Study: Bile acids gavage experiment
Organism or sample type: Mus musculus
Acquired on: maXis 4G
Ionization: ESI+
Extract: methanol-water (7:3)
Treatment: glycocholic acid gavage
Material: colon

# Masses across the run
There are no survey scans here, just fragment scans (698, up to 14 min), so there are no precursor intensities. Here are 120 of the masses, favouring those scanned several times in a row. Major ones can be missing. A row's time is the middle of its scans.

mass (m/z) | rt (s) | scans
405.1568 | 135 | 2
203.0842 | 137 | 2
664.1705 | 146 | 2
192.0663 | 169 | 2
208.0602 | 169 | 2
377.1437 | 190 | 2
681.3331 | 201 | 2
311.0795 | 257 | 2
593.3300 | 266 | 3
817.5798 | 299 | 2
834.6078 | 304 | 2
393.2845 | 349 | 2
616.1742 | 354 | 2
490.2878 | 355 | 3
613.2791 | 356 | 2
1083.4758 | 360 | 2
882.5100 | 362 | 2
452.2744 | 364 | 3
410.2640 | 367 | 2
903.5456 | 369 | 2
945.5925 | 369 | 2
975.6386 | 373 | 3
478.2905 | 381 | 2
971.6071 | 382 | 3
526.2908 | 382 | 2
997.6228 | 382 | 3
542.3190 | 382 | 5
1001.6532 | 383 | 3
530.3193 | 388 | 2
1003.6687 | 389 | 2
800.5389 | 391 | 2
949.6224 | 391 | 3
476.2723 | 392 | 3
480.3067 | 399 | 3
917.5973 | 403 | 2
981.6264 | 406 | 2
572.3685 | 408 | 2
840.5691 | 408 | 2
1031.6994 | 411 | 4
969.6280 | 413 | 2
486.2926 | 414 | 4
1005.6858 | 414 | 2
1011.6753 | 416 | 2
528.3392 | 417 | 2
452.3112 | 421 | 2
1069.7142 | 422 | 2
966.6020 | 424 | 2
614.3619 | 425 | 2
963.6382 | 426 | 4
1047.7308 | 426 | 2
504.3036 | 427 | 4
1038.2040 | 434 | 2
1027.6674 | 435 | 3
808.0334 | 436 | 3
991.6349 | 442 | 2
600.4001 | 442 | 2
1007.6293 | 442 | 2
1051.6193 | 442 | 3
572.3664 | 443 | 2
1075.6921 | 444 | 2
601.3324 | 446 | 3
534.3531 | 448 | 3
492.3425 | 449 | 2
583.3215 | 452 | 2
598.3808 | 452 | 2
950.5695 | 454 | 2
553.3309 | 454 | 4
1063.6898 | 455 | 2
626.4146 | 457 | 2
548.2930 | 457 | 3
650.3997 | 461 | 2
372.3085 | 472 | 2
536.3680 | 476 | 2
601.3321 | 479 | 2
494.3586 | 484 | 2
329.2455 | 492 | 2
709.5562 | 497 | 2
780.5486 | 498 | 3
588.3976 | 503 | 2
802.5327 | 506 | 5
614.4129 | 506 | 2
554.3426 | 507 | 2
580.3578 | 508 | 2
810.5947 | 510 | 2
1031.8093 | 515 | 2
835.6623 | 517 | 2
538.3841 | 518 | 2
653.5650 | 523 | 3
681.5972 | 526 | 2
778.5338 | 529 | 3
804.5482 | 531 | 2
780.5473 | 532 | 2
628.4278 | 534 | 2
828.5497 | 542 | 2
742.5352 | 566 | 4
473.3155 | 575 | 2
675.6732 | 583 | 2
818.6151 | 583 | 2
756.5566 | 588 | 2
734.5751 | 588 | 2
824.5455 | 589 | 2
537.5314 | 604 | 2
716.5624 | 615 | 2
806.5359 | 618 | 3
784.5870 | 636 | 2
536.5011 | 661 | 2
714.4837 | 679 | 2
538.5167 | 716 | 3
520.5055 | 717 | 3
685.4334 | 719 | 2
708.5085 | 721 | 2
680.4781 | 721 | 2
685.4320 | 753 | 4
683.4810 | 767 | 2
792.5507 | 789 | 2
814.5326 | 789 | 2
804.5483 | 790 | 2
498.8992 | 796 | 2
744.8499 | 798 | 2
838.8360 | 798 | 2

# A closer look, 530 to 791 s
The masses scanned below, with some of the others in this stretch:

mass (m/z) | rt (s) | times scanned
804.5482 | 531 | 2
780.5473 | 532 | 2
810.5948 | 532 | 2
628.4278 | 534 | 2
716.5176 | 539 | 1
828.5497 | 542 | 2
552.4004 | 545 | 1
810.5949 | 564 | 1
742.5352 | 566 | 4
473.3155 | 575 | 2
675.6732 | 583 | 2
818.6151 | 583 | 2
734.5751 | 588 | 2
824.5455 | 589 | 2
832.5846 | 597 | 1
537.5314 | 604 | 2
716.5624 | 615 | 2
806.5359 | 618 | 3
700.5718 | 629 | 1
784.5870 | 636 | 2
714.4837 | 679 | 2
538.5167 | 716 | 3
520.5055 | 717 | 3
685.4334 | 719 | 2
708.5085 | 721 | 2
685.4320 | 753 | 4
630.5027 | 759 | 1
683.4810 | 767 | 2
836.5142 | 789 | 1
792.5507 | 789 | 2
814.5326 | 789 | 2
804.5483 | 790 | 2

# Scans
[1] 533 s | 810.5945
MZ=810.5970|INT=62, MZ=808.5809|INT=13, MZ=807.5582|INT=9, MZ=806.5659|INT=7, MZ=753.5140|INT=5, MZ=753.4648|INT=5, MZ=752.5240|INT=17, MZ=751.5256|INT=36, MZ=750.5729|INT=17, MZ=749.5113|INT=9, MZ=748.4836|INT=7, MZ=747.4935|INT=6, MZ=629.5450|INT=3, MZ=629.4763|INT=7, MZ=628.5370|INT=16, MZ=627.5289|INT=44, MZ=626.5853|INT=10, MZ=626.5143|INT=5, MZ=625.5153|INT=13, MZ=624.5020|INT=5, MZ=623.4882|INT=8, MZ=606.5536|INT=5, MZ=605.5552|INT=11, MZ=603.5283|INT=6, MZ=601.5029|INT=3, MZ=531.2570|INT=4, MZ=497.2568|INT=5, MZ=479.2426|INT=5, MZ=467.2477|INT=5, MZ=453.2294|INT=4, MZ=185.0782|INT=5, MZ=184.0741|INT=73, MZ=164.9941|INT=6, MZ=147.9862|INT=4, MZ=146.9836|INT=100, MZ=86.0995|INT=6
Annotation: The ion is C44H86NNaO8P+. Class: Glycerophospholipids.

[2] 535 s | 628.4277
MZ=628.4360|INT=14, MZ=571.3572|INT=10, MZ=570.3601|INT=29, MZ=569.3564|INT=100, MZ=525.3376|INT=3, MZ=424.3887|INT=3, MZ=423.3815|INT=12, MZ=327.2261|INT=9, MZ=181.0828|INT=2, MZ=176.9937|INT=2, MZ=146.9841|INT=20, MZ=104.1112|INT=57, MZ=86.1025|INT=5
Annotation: Lipid LPC 24:1 (C32H64NO7P, [M+Na]+); chains and positions are not fixed.

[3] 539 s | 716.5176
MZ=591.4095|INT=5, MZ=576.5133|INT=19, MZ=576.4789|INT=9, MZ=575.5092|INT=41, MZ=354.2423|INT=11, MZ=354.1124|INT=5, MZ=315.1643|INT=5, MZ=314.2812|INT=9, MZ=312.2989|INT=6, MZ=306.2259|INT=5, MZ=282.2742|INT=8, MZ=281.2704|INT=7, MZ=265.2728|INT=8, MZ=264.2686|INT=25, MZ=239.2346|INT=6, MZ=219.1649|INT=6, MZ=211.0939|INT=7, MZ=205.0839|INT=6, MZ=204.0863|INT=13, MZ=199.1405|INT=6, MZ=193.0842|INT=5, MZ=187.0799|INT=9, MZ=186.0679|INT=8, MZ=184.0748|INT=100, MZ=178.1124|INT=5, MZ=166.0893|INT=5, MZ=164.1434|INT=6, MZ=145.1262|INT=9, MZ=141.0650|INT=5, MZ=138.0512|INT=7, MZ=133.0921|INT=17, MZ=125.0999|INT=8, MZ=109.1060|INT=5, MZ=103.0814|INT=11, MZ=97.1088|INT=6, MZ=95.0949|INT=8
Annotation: Best ion formula, uncertain: C39H75NO8P+.

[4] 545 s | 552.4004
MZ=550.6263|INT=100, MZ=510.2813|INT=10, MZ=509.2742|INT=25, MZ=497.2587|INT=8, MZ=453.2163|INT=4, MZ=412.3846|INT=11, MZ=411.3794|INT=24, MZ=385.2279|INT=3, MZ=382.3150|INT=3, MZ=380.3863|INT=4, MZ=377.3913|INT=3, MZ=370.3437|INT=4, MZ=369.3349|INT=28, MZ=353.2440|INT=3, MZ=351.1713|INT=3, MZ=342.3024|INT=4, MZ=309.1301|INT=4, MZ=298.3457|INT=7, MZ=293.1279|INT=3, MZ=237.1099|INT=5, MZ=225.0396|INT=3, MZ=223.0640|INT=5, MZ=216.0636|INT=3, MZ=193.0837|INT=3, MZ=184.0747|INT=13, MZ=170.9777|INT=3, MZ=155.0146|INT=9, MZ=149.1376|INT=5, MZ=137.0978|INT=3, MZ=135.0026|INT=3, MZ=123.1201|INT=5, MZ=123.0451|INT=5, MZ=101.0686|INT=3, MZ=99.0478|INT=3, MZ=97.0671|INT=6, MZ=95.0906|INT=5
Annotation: Best ion formula, uncertain: C28H59NO7P+. Some main peaks are unassigned, so the spectrum may be mixed.

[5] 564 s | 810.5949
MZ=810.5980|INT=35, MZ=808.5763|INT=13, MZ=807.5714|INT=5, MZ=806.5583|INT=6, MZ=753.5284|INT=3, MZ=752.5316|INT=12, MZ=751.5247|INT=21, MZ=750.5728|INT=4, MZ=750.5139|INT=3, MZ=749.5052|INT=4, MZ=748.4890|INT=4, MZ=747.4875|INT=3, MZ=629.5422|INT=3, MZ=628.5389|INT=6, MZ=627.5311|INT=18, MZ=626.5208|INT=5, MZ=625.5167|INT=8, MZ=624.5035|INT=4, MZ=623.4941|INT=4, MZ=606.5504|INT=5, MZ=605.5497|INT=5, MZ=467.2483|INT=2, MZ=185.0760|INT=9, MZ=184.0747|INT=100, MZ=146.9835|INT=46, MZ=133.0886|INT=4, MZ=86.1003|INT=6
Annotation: The ion is C44H86NNaO8P+. Class: Glycerophospholipids.

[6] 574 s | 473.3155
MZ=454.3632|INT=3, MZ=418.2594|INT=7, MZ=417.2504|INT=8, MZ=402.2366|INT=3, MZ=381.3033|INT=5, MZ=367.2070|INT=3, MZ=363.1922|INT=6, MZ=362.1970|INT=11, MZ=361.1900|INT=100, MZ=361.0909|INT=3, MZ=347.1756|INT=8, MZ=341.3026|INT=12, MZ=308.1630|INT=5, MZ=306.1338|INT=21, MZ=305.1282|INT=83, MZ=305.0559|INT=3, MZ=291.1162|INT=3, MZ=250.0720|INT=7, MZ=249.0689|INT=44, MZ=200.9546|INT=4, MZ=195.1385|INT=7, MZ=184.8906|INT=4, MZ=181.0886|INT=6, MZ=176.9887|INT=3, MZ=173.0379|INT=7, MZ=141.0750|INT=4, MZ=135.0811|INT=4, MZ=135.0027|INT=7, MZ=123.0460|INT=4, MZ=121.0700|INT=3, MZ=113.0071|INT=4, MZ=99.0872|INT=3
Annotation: Ion C29H46O3P+, likely [M+H]+ of C29H45O3P; structure open. Class: Benzene and substituted derivatives.
Structure candidates for C29H45O3P [M+H]+, most likely first: 0.25 CC(C)(C)c1ccc(OP(C)(=O)Oc2ccc(C(C)(C)C)cc2C(C)(C)C)c(C(C)(C)C)c1 | 0.14 bis(2,4-ditert-butylphenyl) methyl phosphite, COP(Oc1ccc(C(C)(C)C)cc1C(C)(C)C)Oc1ccc(C(C)(C)C)cc1C(C)(C)C | 0.11 Cc1cc(C(C)(C)C)c(OP(O)Oc2ccc(C(C)(C)C)cc2C(C)(C)C)c(C(C)(C)C)c1 | 0.50 none of these

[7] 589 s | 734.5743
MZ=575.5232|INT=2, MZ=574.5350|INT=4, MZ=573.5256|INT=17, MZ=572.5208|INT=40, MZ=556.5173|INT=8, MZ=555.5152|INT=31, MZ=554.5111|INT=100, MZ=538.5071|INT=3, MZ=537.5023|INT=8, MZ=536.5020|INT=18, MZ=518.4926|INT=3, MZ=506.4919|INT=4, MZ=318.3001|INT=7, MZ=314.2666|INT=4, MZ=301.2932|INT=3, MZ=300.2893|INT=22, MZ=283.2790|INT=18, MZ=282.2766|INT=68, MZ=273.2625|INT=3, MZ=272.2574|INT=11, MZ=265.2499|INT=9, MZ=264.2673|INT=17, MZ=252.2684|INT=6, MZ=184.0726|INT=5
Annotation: Ion C40H80NO10+, likely [M+H]+ of C40H79NO10; structure open. Class: Sphingolipids.

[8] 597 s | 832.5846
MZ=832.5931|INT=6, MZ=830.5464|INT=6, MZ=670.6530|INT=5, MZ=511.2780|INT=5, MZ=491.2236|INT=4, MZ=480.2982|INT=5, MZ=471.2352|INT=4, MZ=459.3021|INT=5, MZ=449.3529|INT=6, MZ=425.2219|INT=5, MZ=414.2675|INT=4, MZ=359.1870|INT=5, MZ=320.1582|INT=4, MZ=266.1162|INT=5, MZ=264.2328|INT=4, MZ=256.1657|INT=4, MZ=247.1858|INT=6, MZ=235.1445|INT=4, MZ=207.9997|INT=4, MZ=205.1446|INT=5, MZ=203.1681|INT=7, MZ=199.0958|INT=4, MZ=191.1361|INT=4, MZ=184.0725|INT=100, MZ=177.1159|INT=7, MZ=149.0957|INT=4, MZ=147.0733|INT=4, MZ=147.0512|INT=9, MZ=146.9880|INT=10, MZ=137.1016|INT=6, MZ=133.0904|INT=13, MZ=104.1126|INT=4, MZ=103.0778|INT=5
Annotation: PC 40:7, C48H82NO8P, [M+H]+; phosphatidylcholine by its class-specific fragments.

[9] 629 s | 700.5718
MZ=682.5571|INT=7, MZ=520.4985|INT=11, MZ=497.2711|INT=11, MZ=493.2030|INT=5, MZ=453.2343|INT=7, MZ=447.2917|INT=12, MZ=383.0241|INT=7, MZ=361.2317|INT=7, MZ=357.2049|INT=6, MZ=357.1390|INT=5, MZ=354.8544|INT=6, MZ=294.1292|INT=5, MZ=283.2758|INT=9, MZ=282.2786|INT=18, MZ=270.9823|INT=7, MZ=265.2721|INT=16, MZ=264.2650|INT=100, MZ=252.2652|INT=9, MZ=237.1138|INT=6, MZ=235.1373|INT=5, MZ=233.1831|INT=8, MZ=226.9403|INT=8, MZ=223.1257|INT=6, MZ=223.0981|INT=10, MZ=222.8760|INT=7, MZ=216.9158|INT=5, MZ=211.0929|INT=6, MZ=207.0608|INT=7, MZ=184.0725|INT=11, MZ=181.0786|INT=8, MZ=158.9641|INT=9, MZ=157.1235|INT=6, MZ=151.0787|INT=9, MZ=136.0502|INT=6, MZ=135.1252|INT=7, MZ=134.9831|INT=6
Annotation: The ion is C40H78NO8+. A better scan would help confirm this. Some main peaks are unassigned, so the spectrum may be mixed.

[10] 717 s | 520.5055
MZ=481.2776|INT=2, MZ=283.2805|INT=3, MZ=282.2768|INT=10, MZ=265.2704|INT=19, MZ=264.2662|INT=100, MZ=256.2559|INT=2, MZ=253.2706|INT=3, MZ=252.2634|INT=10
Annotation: Lipid: Cer 18:1;O2/16:0 (C34H67NO3, [M+H-H2O]+). Double-bond positions are not determined.

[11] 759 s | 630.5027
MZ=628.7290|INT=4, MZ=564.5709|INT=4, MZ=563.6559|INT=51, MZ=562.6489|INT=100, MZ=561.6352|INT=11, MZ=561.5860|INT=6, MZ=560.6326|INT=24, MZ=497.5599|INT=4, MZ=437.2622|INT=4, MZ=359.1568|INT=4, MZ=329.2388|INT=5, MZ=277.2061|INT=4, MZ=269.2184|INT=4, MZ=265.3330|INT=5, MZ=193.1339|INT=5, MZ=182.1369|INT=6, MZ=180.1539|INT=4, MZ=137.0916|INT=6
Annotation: Reads as inorganic or metal-containing ion.

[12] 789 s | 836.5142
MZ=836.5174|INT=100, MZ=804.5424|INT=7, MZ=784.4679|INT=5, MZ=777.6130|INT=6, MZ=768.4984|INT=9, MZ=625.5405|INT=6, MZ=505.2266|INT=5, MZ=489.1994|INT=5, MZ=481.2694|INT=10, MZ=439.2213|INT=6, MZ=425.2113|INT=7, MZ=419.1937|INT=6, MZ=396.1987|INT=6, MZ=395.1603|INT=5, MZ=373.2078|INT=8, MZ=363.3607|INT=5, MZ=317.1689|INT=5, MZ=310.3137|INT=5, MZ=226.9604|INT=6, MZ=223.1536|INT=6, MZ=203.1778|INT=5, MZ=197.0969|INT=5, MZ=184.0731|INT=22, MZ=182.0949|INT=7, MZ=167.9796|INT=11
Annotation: Level 4: C49H75NO8P+.

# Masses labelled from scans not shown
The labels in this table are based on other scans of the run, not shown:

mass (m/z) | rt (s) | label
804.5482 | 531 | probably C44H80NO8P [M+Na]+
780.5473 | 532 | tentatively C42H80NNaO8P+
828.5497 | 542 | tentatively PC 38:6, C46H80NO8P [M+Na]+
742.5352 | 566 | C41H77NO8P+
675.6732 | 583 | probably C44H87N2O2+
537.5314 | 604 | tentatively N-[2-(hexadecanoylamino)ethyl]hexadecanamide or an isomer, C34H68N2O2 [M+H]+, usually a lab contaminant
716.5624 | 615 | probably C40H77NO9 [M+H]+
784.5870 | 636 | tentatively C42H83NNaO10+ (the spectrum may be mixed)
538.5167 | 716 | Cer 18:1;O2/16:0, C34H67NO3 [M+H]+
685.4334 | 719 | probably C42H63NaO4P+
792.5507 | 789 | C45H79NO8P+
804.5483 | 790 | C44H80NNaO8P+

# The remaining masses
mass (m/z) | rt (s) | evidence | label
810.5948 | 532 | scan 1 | C44H86NNaO8P+
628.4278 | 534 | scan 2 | LPC 24:1, C32H64NO7P [M+Na]+
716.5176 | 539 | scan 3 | tentatively C39H75NO8P+
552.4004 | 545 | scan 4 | tentatively C28H59NO7P+ (the spectrum may be mixed)
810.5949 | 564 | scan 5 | C44H86NNaO8P+
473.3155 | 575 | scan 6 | probably C29H45O3P [M+H]+
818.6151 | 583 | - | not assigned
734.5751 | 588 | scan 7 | probably C40H79NO10 [M+H]+
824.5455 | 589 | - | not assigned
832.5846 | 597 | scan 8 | PC 40:7, C48H82NO8P [M+H]+
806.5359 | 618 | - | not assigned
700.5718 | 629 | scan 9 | probably C40H78NO8+ (the spectrum may be mixed)
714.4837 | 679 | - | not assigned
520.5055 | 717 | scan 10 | Cer 18:1;O2/16:0, C34H67NO3 [M+H-H2O]+
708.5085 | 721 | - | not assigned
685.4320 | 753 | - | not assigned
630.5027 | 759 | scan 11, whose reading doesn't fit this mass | not assigned
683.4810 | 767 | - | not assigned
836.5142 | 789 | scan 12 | C49H75NO8P+
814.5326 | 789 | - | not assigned